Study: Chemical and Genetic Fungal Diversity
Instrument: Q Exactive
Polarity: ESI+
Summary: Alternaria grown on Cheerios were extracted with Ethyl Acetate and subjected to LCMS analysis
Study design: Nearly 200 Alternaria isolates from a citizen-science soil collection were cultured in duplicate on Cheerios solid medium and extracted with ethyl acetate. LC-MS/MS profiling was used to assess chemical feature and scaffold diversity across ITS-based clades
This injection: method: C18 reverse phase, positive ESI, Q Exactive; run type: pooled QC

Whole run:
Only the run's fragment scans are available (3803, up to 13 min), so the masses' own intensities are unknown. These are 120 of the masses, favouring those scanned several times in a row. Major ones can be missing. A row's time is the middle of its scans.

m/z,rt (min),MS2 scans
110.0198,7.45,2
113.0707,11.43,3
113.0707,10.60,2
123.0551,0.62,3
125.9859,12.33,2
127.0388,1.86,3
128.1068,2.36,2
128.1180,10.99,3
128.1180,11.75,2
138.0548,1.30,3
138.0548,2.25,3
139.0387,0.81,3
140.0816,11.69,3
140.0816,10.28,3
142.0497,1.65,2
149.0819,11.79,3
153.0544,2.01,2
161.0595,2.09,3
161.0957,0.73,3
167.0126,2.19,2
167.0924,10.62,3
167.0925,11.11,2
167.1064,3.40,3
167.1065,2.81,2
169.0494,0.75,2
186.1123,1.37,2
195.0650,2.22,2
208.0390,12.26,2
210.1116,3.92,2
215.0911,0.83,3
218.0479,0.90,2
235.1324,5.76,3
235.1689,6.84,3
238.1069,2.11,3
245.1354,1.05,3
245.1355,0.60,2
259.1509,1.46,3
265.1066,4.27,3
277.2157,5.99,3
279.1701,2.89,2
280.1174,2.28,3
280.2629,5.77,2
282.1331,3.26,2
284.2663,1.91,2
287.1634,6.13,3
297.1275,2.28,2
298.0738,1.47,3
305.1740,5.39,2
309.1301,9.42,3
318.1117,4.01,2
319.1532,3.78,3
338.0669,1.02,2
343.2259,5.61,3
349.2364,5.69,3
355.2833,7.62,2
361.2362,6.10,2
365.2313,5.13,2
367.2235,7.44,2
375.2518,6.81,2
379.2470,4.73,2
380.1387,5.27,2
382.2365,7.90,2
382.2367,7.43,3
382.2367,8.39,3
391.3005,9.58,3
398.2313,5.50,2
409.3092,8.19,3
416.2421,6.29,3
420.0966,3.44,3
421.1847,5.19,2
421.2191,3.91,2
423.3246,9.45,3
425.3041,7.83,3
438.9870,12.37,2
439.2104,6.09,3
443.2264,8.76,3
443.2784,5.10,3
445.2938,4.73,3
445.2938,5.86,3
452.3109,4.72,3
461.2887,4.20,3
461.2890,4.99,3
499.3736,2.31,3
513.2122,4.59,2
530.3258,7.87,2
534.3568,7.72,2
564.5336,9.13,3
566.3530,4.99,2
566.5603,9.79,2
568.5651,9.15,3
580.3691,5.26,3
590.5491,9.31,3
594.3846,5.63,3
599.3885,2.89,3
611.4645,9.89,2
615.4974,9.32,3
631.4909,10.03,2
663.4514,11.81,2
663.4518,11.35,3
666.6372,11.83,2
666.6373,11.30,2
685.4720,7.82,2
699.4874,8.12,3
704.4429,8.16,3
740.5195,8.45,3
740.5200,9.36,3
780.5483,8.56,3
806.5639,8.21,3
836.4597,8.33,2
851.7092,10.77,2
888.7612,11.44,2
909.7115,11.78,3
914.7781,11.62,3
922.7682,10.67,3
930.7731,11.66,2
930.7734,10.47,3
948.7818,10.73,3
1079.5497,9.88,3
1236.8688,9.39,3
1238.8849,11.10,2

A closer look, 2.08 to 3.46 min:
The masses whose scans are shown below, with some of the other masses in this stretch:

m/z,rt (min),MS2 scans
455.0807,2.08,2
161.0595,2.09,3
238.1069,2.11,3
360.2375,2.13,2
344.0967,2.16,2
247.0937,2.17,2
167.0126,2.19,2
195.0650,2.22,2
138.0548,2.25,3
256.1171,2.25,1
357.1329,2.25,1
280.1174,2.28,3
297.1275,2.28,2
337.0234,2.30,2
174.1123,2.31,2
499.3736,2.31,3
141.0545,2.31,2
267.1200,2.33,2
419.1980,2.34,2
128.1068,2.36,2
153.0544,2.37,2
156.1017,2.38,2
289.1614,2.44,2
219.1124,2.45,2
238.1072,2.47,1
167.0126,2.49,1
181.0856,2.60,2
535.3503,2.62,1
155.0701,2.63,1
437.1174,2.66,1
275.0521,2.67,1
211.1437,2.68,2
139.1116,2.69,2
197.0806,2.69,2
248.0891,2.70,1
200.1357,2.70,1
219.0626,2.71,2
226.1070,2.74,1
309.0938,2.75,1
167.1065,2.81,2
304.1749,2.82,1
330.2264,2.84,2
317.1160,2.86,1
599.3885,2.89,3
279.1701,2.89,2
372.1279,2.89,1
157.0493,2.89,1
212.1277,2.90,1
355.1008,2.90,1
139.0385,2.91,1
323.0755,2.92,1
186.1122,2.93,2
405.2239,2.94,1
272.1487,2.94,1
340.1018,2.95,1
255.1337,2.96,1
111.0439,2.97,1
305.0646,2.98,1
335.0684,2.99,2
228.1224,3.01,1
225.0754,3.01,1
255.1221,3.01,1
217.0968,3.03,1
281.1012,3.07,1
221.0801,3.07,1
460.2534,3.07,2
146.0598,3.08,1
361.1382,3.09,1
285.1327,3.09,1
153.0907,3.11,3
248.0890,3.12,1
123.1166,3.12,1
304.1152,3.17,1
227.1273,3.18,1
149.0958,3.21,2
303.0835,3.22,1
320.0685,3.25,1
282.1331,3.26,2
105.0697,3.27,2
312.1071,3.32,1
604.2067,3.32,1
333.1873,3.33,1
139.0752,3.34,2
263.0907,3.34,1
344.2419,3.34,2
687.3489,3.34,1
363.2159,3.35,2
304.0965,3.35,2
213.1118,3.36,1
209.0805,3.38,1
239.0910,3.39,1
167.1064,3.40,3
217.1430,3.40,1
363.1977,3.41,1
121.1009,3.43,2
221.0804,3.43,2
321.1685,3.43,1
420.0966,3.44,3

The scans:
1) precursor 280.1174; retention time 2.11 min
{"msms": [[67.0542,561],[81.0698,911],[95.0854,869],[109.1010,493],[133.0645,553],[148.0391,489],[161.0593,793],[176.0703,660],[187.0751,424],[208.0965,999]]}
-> Likely formula C14H17NO5 ([M+H]+, ion C14H18NO5+). Estimated probability 0.78.
Ranked candidates for C14H17NO5 [M+H]+: C=C1C(O)C2(C(=O)N1OC)C(=CCC)C=CC(=O)C2O 0.43 | CCC=C1C=CC(=O)C(O)C12C(=O)N(OC)C1(C)OC21 0.07 | not listed 0.50
Peak formulas, by exact mass: m/z 67.0542 C5H7+ | m/z 81.0698 C6H9+ | m/z 95.0854 C7H11+ | m/z 109.1010 C8H13+ | m/z 133.0645 C9H9O+ | m/z 148.0391 C8H6NO2+ | m/z 161.0593 C10H9O2+ | m/z 176.0703 C10H10NO2+ | m/z 187.0751 C12H11O2+ loss of C2H7NO3 | m/z 208.0965 C11H14NO3+ loss of C3H4O2

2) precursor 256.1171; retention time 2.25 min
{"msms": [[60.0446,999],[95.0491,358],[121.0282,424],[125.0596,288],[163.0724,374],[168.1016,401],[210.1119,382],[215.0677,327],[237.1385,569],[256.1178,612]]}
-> Composition C12H18NO5+; not identified further. Estimated probability 0.99.
Peak formulas, by exact mass: m/z 60.0446 C2H6NO+ | m/z 95.0491 C6H7O+ | m/z 121.0282 C7H5O2+ | m/z 125.0596 C7H9O2+ | m/z 168.1016 C9H14NO2+ loss of C3H4O3 | m/z 210.1119 C11H16NO3+ loss of CH2O2 | m/z 256.1178 C12H18NO5+ (precursor)

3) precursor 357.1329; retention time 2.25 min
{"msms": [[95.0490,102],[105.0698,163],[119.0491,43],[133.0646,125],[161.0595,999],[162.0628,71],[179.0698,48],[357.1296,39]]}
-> Composition C20H21O6+; not identified further. Estimated probability 1.00.
Peak formulas, by exact mass: m/z 95.0490 C6H7O+ | m/z 105.0698 C8H9+ | m/z 119.0491 C8H7O+ | m/z 133.0646 C9H9O+ | m/z 161.0595 C10H9O2+ | m/z 179.0698 C10H11O3+ | m/z 357.1296 C20H21O6+ (precursor)

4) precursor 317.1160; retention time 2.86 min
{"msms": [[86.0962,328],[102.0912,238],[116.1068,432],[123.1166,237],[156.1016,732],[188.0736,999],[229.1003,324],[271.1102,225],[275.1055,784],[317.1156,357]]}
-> Likely formula C13H20N2O5S ([M+H]+, ion C13H21N2O5S+). Estimated probability 0.94. Likely class: Carboxylic acids and derivatives.
Peak formulas, by exact mass: m/z 86.0962 C5H12N+ | m/z 102.0912 C5H12NO+ | m/z 116.1068 C6H14NO+ | m/z 123.1166 C9H15+ | m/z 156.1016 C8H14NO2+ | m/z 188.0736 C8H14NO2S+ | m/z 229.1003 C10H17N2O2S+ loss of C3H4O3 | m/z 271.1102 C12H19N2O3S+ loss of CH2O2 | m/z 275.1055 C11H19N2O4S+ loss of C2H2O | m/z 317.1156 C13H21N2O5S+ (precursor)

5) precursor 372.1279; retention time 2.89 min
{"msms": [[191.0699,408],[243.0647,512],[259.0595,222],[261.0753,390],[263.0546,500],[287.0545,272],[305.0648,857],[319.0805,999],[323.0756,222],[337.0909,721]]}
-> Likely formula C16H18O9 ([M+NH4]+, ion C16H22NO9+). Estimated probability 1.00.
Peak formulas, by exact mass: m/z 191.0699 C11H11O3+ | m/z 243.0647 C14H11O4+ | m/z 259.0595 C14H11O5+ | m/z 261.0753 C14H13O5+ | m/z 263.0546 C13H11O6+ | m/z 287.0545 C15H11O6+ | m/z 305.0648 C15H13O7+ | m/z 319.0805 C16H15O7+ loss of 2 H2O + NH3 | m/z 323.0756 C15H15O8+ | m/z 337.0909 C16H17O8+ loss of H2O + NH3

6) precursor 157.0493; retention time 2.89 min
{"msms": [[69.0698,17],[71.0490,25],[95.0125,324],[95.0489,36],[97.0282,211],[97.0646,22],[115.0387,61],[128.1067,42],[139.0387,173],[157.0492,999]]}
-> Composition C7H9O4+; not identified further. Estimated probability 1.00.
Peak formulas, by exact mass: m/z 69.0698 C5H9+ loss of C2O4 | m/z 71.0490 C4H7O+ loss of C3H2O3 | m/z 95.0125 C5H3O2+ loss of C2H6O2 | m/z 95.0489 C6H7O+ loss of CH2O3 | m/z 97.0282 C5H5O2+ loss of C2H4O2 | m/z 115.0387 C5H7O3+ loss of C2H2O | m/z 139.0387 C7H7O3+ loss of H2O | m/z 157.0492 C7H9O4+ (precursor)

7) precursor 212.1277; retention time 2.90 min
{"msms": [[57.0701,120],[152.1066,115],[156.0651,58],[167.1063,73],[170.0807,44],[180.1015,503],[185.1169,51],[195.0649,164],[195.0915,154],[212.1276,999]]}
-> Likely formula C11H17NO3 ([M+H]+, ion C11H18NO3+). Estimated probability 0.92.
Peak formulas, by exact mass: m/z 57.0701 C4H9+ | m/z 152.1066 C9H14NO+ loss of C2H4O2 | m/z 156.0651 C7H10NO3+ loss of C4H8 | m/z 167.1063 C10H15O2+ loss of CH3NO | m/z 170.0807 C8H12NO3+ loss of C3H6 | m/z 180.1015 C10H14NO2+ loss of CH4O | m/z 185.1169 C10H17O3+ loss of HCN | m/z 212.1276 C11H18NO3+ (precursor)

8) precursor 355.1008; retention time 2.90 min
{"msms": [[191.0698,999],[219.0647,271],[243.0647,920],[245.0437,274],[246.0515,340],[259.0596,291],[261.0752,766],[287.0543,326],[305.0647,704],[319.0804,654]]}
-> Comes out with scan 5, and together they fit one molecule, C16H18O9, as [M+NH4]+ there and [M+H]+ here. That would make the ion C16H19O9+.
Peak formulas, by exact mass: m/z 191.0698 C11H11O3+ | m/z 219.0647 C12H11O4+ | m/z 243.0647 C14H11O4+ | m/z 245.0437 C13H9O5+ | m/z 246.0515 C13H10O5+• | m/z 259.0596 C14H11O5+ | m/z 261.0752 C14H13O5+ loss of C2H6O4 | m/z 287.0543 C15H11O6+ | m/z 305.0647 C15H13O7+ | m/z 319.0804 C16H15O7+ loss of 2 H2O

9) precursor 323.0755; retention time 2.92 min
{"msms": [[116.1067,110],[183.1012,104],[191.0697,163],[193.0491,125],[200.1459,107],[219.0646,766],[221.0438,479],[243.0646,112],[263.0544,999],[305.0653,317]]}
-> Composition C15H15O8+; not identified further. Estimated probability 1.00.
Peak formulas, by exact mass: m/z 191.0697 C11H11O3+ | m/z 193.0491 C10H9O4+ | m/z 219.0646 C12H11O4+ | m/z 221.0438 C11H9O5+ | m/z 243.0646 C14H11O4+ loss of CH4O4 | m/z 263.0544 C13H11O6+ loss of C2H4O2 | m/z 305.0653 C15H13O7+ loss of H2O

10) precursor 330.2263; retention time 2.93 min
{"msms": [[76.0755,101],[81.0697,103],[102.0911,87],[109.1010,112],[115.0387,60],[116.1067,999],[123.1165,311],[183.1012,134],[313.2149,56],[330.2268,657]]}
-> Likely formula C17H31NO5 ([M+H]+, ion C17H32NO5+). Estimated probability 0.91.
Ranked candidates for C17H31NO5 [M+H]+: COCCN1C(C)(C)CC(OC(=O)CCCC(=O)O)CC1(C)C (in silico) 0.09 | COCCN1C(C)(C)CC(OC(=O)CCC(=O)OC)CC1(C)C (in silico) 0.06 | not listed 0.85
Peak formulas, by exact mass: m/z 76.0755 C3H10NO+ | m/z 81.0697 C6H9+ | m/z 102.0911 C5H12NO+ | m/z 109.1010 C8H13+ | m/z 115.0387 C5H7O3+ | m/z 116.1067 C6H14NO+ | m/z 123.1165 C9H15+ | m/z 183.1012 C10H15O3+ | m/z 330.2268 C17H32NO5+ (precursor)

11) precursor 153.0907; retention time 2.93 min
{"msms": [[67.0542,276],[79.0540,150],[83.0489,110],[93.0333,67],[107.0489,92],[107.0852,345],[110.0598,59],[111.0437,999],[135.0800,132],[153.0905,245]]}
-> Composition C9H13O2+; not identified further. Estimated probability 1.00.
Peak formulas, by exact mass: m/z 67.0542 C5H7+ loss of C4H6O2 | m/z 79.0540 C6H7+ loss of C3H6O2 | m/z 83.0489 C5H7O+ loss of C4H6O | m/z 93.0333 C6H5O+ loss of C3H8O | m/z 107.0489 C7H7O+ loss of C2H6O | m/z 107.0852 C8H11+ loss of CH2O2 | m/z 111.0437 C6H7O2+ loss of C3H6 | m/z 135.0800 C9H11O+ loss of H2O | m/z 153.0905 C9H13O2+ (precursor)

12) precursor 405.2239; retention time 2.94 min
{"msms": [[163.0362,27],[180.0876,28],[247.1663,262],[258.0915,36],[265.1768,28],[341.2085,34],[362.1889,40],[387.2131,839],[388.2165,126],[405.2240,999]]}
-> Likely formula C21H34O6 ([M+Na]+, ion C21H34NaO6+). Estimated probability 0.94. Likely class: Prenol lipids.
Peak formulas, by exact mass: m/z 247.1663 C14H24NaO2+ | m/z 341.2085 C20H30NaO3+ loss of CH2O2 + H2O | m/z 387.2131 C21H32NaO5+ loss of H2O | m/z 405.2240 C21H34NaO6+ (precursor)

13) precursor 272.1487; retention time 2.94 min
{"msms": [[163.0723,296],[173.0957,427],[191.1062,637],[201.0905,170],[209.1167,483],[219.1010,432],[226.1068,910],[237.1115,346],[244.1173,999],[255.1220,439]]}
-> Composition C13H22NO5+; not identified further. Estimated probability 1.00.
Peak formulas, by exact mass: m/z 173.0957 C12H13O+ | m/z 191.1062 C12H15O2+ | m/z 201.0905 C13H13O2+ | m/z 209.1167 C12H17O3+ loss of CH5NO2 | m/z 219.1010 C13H15O3+ loss of 2 H2O + NH3 | m/z 226.1068 C11H16NO4+ loss of C2H6O | m/z 237.1115 C13H17O4+ loss of H2O + NH3 | m/z 244.1173 C11H18NO5+ loss of C2H4 | m/z 255.1220 C13H19O5+ loss of NH3

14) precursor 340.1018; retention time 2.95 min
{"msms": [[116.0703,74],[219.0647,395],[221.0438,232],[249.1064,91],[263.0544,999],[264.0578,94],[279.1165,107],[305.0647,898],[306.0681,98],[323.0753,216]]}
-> Composition C15H18NO8+; not identified further. Estimated probability 1.00.
Peak formulas, by exact mass: m/z 219.0647 C12H11O4+ | m/z 221.0438 C11H9O5+ | m/z 263.0544 C13H11O6+ loss of C2H7NO2 | m/z 305.0647 C15H13O7+ loss of H2O + NH3 | m/z 323.0753 C15H15O8+ loss of NH3

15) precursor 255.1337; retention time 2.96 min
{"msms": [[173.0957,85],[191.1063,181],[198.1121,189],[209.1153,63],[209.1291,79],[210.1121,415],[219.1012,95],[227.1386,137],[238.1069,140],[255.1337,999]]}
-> Likely formula C12H18N2O4 ([M+H]+, ion C12H19N2O4+). Estimated probability 0.86.
Peak formulas, by exact mass: m/z 198.1121 C10H16NO3+ loss of C2H3NO | m/z 210.1121 C11H16NO3+ loss of CH3NO | m/z 227.1386 C11H19N2O3+ loss of CO | m/z 238.1069 C12H16NO4+ loss of NH3 | m/z 255.1337 C12H19N2O4+ (precursor)

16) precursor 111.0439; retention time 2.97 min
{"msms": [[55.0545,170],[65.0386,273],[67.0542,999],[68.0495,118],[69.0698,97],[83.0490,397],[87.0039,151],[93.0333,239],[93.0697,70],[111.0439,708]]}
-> Composition C6H7O2+; not identified further. Estimated probability 1.00.
Peak formulas, by exact mass: m/z 55.0545 C4H7+ loss of C2O2 | m/z 65.0386 C5H5+ loss of CH2O2 | m/z 67.0542 C5H7+ loss of CO2 | m/z 83.0490 C5H7O+ loss of CO | m/z 93.0333 C6H5O+ loss of H2O | m/z 111.0439 C6H7O2+ (precursor)

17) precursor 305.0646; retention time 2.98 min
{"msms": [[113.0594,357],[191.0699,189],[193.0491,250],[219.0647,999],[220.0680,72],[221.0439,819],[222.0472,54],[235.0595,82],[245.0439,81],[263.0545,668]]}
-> Composition C15H13O7+; not identified further. Estimated probability 1.00.
Peak formulas, by exact mass: m/z 191.0699 C11H11O3+ | m/z 193.0491 C10H9O4+ | m/z 219.0647 C12H11O4+ loss of C3H2O3 | m/z 221.0439 C11H9O5+ loss of C4H4O2 | m/z 235.0595 C12H11O5+ loss of C3H2O2 | m/z 245.0439 C13H9O5+ loss of C2H4O2 | m/z 263.0545 C13H11O6+ loss of C2H2O

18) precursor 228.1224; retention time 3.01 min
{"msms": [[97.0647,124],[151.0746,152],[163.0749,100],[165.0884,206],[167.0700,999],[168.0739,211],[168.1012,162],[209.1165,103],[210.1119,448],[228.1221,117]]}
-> Composition C11H18NO4+; not identified further. Estimated probability 0.96.
Peak formulas, by exact mass: m/z 97.0647 C6H9O+ | m/z 151.0746 C9H11O2+ loss of C2H7NO2 | m/z 163.0749 C10H11O2+ | m/z 167.0700 C9H11O3+ loss of C2H7NO | m/z 168.1012 C9H14NO2+ loss of C2H4O2 | m/z 210.1119 C11H16NO3+ loss of H2O | m/z 228.1221 C11H18NO4+ (precursor)

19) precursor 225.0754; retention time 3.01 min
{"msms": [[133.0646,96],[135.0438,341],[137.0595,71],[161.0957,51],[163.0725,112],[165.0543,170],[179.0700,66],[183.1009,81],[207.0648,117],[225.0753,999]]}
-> Likely formula C11H12O5 ([M+H]+, ion C11H13O5+). Estimated probability 0.86.
Peak formulas, by exact mass: m/z 133.0646 C9H9O+ loss of C2H4O4 | m/z 135.0438 C8H7O2+ loss of C3H6O3 | m/z 137.0595 C8H9O2+ loss of C3H4O3 | m/z 165.0543 C9H9O3+ loss of C2H4O2 | m/z 179.0700 C10H11O3+ loss of CH2O2 | m/z 207.0648 C11H11O4+ loss of H2O | m/z 225.0753 C11H13O5+ (precursor)

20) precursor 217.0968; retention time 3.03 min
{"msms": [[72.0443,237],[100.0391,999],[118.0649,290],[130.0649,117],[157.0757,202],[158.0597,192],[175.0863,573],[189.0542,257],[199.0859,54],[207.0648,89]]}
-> Composition C12H13N2O2+; not identified further. Estimated probability 1.00. Likely class: Indoles and derivatives.
Peak formulas, by exact mass: m/z 72.0443 C3H6NO+ | m/z 100.0391 C4H6NO2+ | m/z 118.0649 C8H8N+ loss of C4H5NO2 | m/z 130.0649 C9H8N+ loss of C3H5NO2 | m/z 157.0757 C10H9N2+ loss of C2H4O2 | m/z 158.0597 C10H8NO+ loss of C2H5NO | m/z 175.0863 C10H11N2O+ loss of C2H2O | m/z 199.0859 C12H11N2O+ loss of H2O

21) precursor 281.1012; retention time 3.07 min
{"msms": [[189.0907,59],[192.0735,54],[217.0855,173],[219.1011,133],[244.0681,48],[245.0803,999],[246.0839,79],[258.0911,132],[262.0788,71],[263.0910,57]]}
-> Likely formula C14H16O6 ([M+H]+, ion C14H17O6+). Estimated probability 0.97.
Peak formulas, by exact mass: m/z 189.0907 C12H13O2+ loss of C2H4O4 | m/z 217.0855 C13H13O3+ loss of CH2O2 + H2O | m/z 219.1011 C13H15O3+ loss of CH2O3 | m/z 245.0803 C14H13O4+ loss of 2 H2O | m/z 263.0910 C14H15O5+ loss of H2O

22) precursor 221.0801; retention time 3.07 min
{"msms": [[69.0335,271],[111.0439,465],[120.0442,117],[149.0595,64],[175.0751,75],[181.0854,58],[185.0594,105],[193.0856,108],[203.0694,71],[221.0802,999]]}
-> Composition C12H13O4+; not identified further. Estimated probability 0.99.
Peak formulas, by exact mass: m/z 69.0335 C4H5O+ | m/z 111.0439 C6H7O2+ | m/z 149.0595 C9H9O2+ loss of C3H4O2 | m/z 175.0751 C11H11O2+ loss of CH2O2 | m/z 185.0594 C12H9O2+ loss of 2 H2O | m/z 193.0856 C11H13O3+ loss of CO | m/z 203.0694 C12H11O3+ loss of H2O | m/z 221.0802 C12H13O4+ (precursor)

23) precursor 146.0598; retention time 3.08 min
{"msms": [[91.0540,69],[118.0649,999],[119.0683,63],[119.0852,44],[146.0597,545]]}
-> Composition C9H8NO+; not identified further. Estimated probability 1.00.
Peak formulas, by exact mass: m/z 91.0540 C7H7+ loss of C2HNO | m/z 118.0649 C8H8N+ loss of CO | m/z 146.0597 C9H8NO+ (precursor)

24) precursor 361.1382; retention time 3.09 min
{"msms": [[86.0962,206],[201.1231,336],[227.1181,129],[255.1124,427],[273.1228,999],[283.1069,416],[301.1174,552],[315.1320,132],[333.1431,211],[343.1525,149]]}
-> Likely formula C18H20N2O6 ([M+H]+, ion C18H21N2O6+). Estimated probability 0.91.
Ranked candidates for C18H20N2O6 [M+H]+: CC1=C(CCC(=O)O)C(=Cc2[nH]c(C=O)c(C)c2CCC(=O)O)NC1=O (in silico) 0.09 | Cc1c(-c2[nH]c(C=O)c(CCC(=O)O)c2C)[nH]c(C=O)c1CCC(=O)O (in silico) 0.03 | Cc1c(C=O)[nH]c(-c2[nH]c(C=O)c(C)c2CCC(=O)O)c1CCC(=O)O (in silico) 0.03 | not listed 0.85
Peak formulas, by exact mass: m/z 86.0962 C5H12N+ | m/z 227.1181 C14H15N2O+ | m/z 255.1124 C15H15N2O2+ | m/z 273.1228 C15H17N2O3+ loss of C3H4O3 | m/z 283.1069 C16H15N2O3+ loss of C2H6O3 | m/z 301.1174 C16H17N2O4+ loss of C2H4O2 | m/z 333.1431 C17H21N2O5+ loss of CO

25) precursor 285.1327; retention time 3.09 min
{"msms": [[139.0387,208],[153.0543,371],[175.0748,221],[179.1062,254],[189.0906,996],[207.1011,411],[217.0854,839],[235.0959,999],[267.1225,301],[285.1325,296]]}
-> Likely formula C14H20O6 ([M+H]+, ion C14H21O6+). Estimated probability 0.97.
Peak formulas, by exact mass: m/z 139.0387 C7H7O3+ | m/z 153.0543 C8H9O3+ | m/z 175.0748 C11H11O2+ | m/z 179.1062 C11H15O2+ | m/z 189.0906 C12H13O2+ | m/z 207.1011 C12H15O3+ loss of C2H6O3 | m/z 217.0854 C13H13O3+ | m/z 235.0959 C13H15O4+ | m/z 267.1225 C14H19O5+ loss of H2O | m/z 285.1325 C14H21O6+ (precursor)

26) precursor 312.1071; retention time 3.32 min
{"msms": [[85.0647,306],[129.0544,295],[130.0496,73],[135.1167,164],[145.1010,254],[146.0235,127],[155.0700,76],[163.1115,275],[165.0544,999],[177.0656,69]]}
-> Likely formula C14H17NO7 ([M+H]+, ion C14H18NO7+). Estimated probability 0.99.
Ranked candidates for C14H17NO7 [M+H]+: 2-[(3,5-dimethoxybenzoyl)amino]pentanedioic acid, COc1cc(OC)cc(C(=O)NC(CCC(=O)O)C(=O)O)c1 0.44 | 2-[(3,4-dimethoxybenzoyl)amino]pentanedioic acid, COc1ccc(C(=O)NC(CCC(=O)O)C(=O)O)cc1OC (in silico) 0.03 | not listed 0.53
Peak formulas, by exact mass: m/z 85.0647 C5H9O+ | m/z 129.0544 C6H9O3+ | m/z 130.0496 C5H8NO3+ | m/z 135.1167 C10H15+ | m/z 145.1010 C11H13+ | m/z 155.0700 C8H11O3+ | m/z 163.1115 C11H15O+ | m/z 165.0544 C9H9O3+

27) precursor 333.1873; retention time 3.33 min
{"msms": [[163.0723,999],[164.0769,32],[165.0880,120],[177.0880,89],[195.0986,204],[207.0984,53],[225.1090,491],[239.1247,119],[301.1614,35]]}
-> Likely formula C12H24N6O5 ([M+H]+, ion C12H25N6O5+). Estimated probability 0.98.
Ranked candidates for C12H24N6O5 [M+H]+: COCN(COC)c1nc(NCO)nc(N(COC)COC)n1 0.47 | COCNc1nc(N(CO)COC)nc(N(COC)COC)n1 0.30 | not listed 0.23
Peak formulas, by exact mass: m/z 163.0723 C6H7N6+ | m/z 165.0880 C6H9N6+ | m/z 177.0880 C7H9N6+ | m/z 239.1247 C9H15N6O2+

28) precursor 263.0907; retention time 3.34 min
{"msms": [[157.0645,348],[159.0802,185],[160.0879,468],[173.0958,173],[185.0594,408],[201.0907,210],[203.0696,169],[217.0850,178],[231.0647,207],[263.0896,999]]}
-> Composition C14H15O5+; not identified further. Estimated probability 0.99.
Ranked candidates for C14H14O5 [M+H]+: COc1cc(C)c2c(c1)C1OC(=O)CC1(C)OC2=O 0.06 | COC(=O)C12CC(=O)OC1c1cc(OC)ccc1C2 0.05 | CC=C1C(=O)OC23C=CC4C(OC)=COC(OC12)C43 (in silico) 0.05 | COC(=O)C1=CC2C=C(C)C1C1(CCC(=O)O1)C2=O 0.03 | not listed 0.81
Peak formulas, by exact mass: m/z 157.0645 C11H9O+ | m/z 159.0802 C11H11O+ | m/z 160.0879 C11H12O+• | m/z 173.0958 C12H13O+ loss of C2H2O4 | m/z 185.0594 C12H9O2+ loss of C2H6O3 | m/z 201.0907 C13H13O2+ loss of CH2O3 | m/z 203.0696 C12H11O3+ loss of C2H4O2 | m/z 217.0850 C13H13O3+ loss of CH2O2 | m/z 231.0647 C13H11O4+ loss of CH4O | m/z 263.0896 C14H15O5+ (precursor)

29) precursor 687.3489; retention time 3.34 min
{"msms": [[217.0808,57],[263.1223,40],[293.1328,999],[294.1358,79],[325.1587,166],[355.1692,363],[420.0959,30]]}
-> Comes out with scan 27, and together they fit one molecule, C12H24N6O5, as [M+H]+ there and [2M+Na]+ here. That would make the ion C24H48N12NaO10+.

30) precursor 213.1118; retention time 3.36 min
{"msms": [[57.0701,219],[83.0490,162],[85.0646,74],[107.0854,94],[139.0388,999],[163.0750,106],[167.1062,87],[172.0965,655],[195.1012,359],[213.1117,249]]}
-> Likely formula C11H16O4 ([M+H]+, ion C11H17O4+). Estimated probability 1.00.
Peak formulas, by exact mass: m/z 57.0701 C4H9+ | m/z 83.0490 C5H7O+ | m/z 85.0646 C5H9O+ | m/z 107.0854 C8H11+ | m/z 139.0388 C7H7O3+ loss of C4H10O | m/z 163.0750 C10H11O2+ | m/z 167.1062 C10H15O2+ loss of CH2O2 | m/z 195.1012 C11H15O3+ loss of H2O | m/z 213.1117 C11H17O4+ (precursor)

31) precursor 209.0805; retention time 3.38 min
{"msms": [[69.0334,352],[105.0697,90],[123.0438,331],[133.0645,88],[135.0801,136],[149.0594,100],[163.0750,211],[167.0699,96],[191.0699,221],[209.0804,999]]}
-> Composition C11H13O4+; not identified further. Estimated probability 1.00.
Peak formulas, by exact mass: m/z 69.0334 C4H5O+ | m/z 105.0697 C8H9+ | m/z 123.0438 C7H7O2+ loss of C4H6O2 | m/z 133.0645 C9H9O+ loss of C2H4O3 | m/z 135.0801 C9H11O+ loss of C2H2O3 | m/z 149.0594 C9H9O2+ loss of C2H4O2 | m/z 163.0750 C10H11O2+ loss of CH2O2 | m/z 167.0699 C9H11O3+ loss of C2H2O | m/z 191.0699 C11H11O3+ loss of H2O | m/z 209.0804 C11H13O4+ (precursor)

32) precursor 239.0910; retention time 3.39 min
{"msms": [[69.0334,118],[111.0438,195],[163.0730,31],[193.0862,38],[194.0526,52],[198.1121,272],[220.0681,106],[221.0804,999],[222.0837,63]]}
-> Likely formula C12H14O5 ([M+H]+, ion C12H15O5+). Estimated probability 0.97.
Ranked candidates for C12H14O5 [M+H]+: Radicinol, CC=Cc1cc2c(c(=O)o1)C(O)C(O)C(C)O2 0.20 | CC=Cc1cc2c(c(=O)o1)C(O)C(C(C)O)O2 0.13 | not listed 0.67
Peak formulas, by exact mass: m/z 69.0334 C4H5O+ | m/z 111.0438 C6H7O2+ | m/z 221.0804 C12H13O4+ loss of H2O

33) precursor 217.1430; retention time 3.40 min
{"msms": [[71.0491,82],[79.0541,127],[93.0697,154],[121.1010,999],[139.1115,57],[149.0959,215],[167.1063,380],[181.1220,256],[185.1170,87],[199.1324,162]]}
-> Likely formula C11H20O4 ([M+H]+, ion C11H21O4+). Estimated probability 0.96.
Peak formulas, by exact mass: m/z 71.0491 C4H7O+ | m/z 79.0541 C6H7+ | m/z 93.0697 C7H9+ | m/z 121.1010 C9H13+ | m/z 139.1115 C9H15O+ loss of C2H6O3 | m/z 149.0959 C10H13O+ | m/z 167.1063 C10H15O2+ | m/z 181.1220 C11H17O2+ loss of 2 H2O | m/z 185.1170 C10H17O3+ loss of CH4O | m/z 199.1324 C11H19O3+ loss of H2O

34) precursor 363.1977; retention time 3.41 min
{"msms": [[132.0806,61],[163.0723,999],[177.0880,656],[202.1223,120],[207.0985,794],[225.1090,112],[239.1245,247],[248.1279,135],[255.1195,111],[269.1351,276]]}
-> Likely formula C13H26N6O6 ([M+H]+, ion C13H27N6O6+). Estimated probability 0.91. Likely class: Organonitrogen compounds.
Ranked candidates for C13H26N6O6 [M+H]+: COCN(CO)c1nc(N(CO)COC)nc(N(COC)COC)n1 0.46 | COCN(COC)c1nc(N(CO)CO)nc(N(COC)COC)n1 0.23 | not listed 0.31
Peak formulas, by exact mass: m/z 132.0806 C9H10N+ | m/z 163.0723 C6H7N6+ | m/z 177.0880 C7H9N6+ | m/z 269.1351 C10H17N6O3+

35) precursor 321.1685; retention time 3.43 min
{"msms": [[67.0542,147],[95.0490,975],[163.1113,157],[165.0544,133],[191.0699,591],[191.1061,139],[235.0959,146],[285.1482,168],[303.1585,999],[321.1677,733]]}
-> Likely formula C18H24O5 ([M+H]+, ion C18H25O5+). Estimated probability 0.91.
Peak formulas, by exact mass: m/z 67.0542 C5H7+ | m/z 95.0490 C6H7O+ | m/z 163.1113 C11H15O+ | m/z 165.0544 C9H9O3+ | m/z 191.0699 C11H11O3+ | m/z 191.1061 C12H15O2+ | m/z 235.0959 C13H15O4+ loss of C5H10O | m/z 285.1482 C18H21O3+ loss of 2 H2O | m/z 303.1585 C18H23O4+ loss of H2O | m/z 321.1677 C18H25O5+ (precursor)

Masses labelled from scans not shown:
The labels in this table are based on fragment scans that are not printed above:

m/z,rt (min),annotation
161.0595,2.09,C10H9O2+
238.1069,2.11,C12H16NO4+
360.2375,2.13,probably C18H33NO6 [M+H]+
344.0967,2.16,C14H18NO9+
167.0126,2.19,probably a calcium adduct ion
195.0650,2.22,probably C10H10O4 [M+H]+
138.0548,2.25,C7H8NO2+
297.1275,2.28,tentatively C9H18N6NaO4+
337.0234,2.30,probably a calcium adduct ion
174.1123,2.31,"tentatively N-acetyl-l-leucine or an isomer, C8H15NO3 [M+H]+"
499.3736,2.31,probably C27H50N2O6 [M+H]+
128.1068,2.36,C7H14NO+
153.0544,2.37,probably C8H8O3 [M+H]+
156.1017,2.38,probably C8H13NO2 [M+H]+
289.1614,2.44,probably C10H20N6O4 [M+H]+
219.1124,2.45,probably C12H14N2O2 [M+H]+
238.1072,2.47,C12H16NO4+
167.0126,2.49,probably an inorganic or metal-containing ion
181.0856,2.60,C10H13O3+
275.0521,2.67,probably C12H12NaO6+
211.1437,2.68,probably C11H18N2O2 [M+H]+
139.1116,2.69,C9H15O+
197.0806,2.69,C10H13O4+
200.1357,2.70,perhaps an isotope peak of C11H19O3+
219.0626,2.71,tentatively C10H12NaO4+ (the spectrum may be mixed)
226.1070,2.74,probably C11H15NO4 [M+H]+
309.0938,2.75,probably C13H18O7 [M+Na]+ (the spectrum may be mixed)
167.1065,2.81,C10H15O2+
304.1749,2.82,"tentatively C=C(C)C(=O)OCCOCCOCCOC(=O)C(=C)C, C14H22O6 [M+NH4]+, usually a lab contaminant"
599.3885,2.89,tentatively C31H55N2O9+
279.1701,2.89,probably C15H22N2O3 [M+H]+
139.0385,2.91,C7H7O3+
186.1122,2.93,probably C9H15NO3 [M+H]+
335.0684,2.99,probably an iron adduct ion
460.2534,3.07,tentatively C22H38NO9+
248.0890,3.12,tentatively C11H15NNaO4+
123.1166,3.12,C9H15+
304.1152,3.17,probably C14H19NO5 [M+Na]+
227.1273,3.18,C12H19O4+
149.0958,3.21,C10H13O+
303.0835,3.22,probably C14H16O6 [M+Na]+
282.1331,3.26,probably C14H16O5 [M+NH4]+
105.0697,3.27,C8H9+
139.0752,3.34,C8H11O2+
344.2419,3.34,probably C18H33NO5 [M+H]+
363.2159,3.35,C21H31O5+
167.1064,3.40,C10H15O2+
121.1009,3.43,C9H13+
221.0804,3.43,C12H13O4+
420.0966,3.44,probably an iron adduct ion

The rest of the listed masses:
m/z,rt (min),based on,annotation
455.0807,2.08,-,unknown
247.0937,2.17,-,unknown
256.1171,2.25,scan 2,C12H18NO5+
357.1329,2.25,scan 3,C20H21O6+
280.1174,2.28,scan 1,probably C14H17NO5 [M+H]+
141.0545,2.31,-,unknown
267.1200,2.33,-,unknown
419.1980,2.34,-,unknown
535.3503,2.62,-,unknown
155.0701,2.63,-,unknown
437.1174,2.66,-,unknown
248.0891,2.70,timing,probably [M+Na]+ of the molecule that gives 226.1070 (C11H15NO4)
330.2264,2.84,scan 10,probably C17H31NO5 [M+H]+
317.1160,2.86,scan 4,probably C13H20N2O5S [M+H]+
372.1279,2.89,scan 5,probably C16H18O9 [M+NH4]+
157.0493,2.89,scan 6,C7H9O4+
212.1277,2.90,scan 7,probably C11H17NO3 [M+H]+
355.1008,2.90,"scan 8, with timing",probably [M+H]+ of the molecule that gives 372.1279 (C16H18O9)
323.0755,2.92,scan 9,C15H15O8+
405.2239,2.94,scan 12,probably C21H34O6 [M+Na]+
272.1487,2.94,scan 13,C13H22NO5+
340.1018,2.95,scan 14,C15H18NO8+
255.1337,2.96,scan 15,probably C12H18N2O4 [M+H]+
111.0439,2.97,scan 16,C6H7O2+
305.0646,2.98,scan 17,C15H13O7+
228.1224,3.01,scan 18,C11H18NO4+
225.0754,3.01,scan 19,probably C11H12O5 [M+H]+
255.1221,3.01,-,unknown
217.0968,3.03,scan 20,C12H13N2O2+
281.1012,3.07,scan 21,probably C14H16O6 [M+H]+
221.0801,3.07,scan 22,C12H13O4+
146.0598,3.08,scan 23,C9H8NO+
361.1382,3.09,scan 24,probably C18H20N2O6 [M+H]+
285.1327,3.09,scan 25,probably C14H20O6 [M+H]+
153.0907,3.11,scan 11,C9H13O2+
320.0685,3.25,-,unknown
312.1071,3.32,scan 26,probably C14H17NO7 [M+H]+
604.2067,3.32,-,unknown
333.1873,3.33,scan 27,probably C12H24N6O5 [M+H]+
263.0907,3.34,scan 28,C14H15O5+
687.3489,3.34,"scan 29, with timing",probably [2M+Na]+ of the molecule that gives 333.1873 (C12H24N6O5)
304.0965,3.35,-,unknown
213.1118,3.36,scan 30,probably C11H16O4 [M+H]+
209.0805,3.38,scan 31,C11H13O4+
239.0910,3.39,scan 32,probably C12H14O5 [M+H]+
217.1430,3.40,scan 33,probably C11H20O4 [M+H]+
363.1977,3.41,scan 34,probably C13H26N6O6 [M+H]+
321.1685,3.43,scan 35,probably C18H24O5 [M+H]+

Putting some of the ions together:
- At 2.74 min, 2 masses probably come from one molecule, C11H15NO4: 226.1070 [M+H]+ and 248.0891 [M+Na]+.
- At 2.89 min, 2 masses probably come from one molecule, C16H18O9: 372.1279 [M+NH4]+ and 355.1008 [M+H]+.
- At 3.33 min, 2 masses probably come from one molecule, C12H24N6O5: 333.1873 [M+H]+ and 687.3489 [2M+Na]+.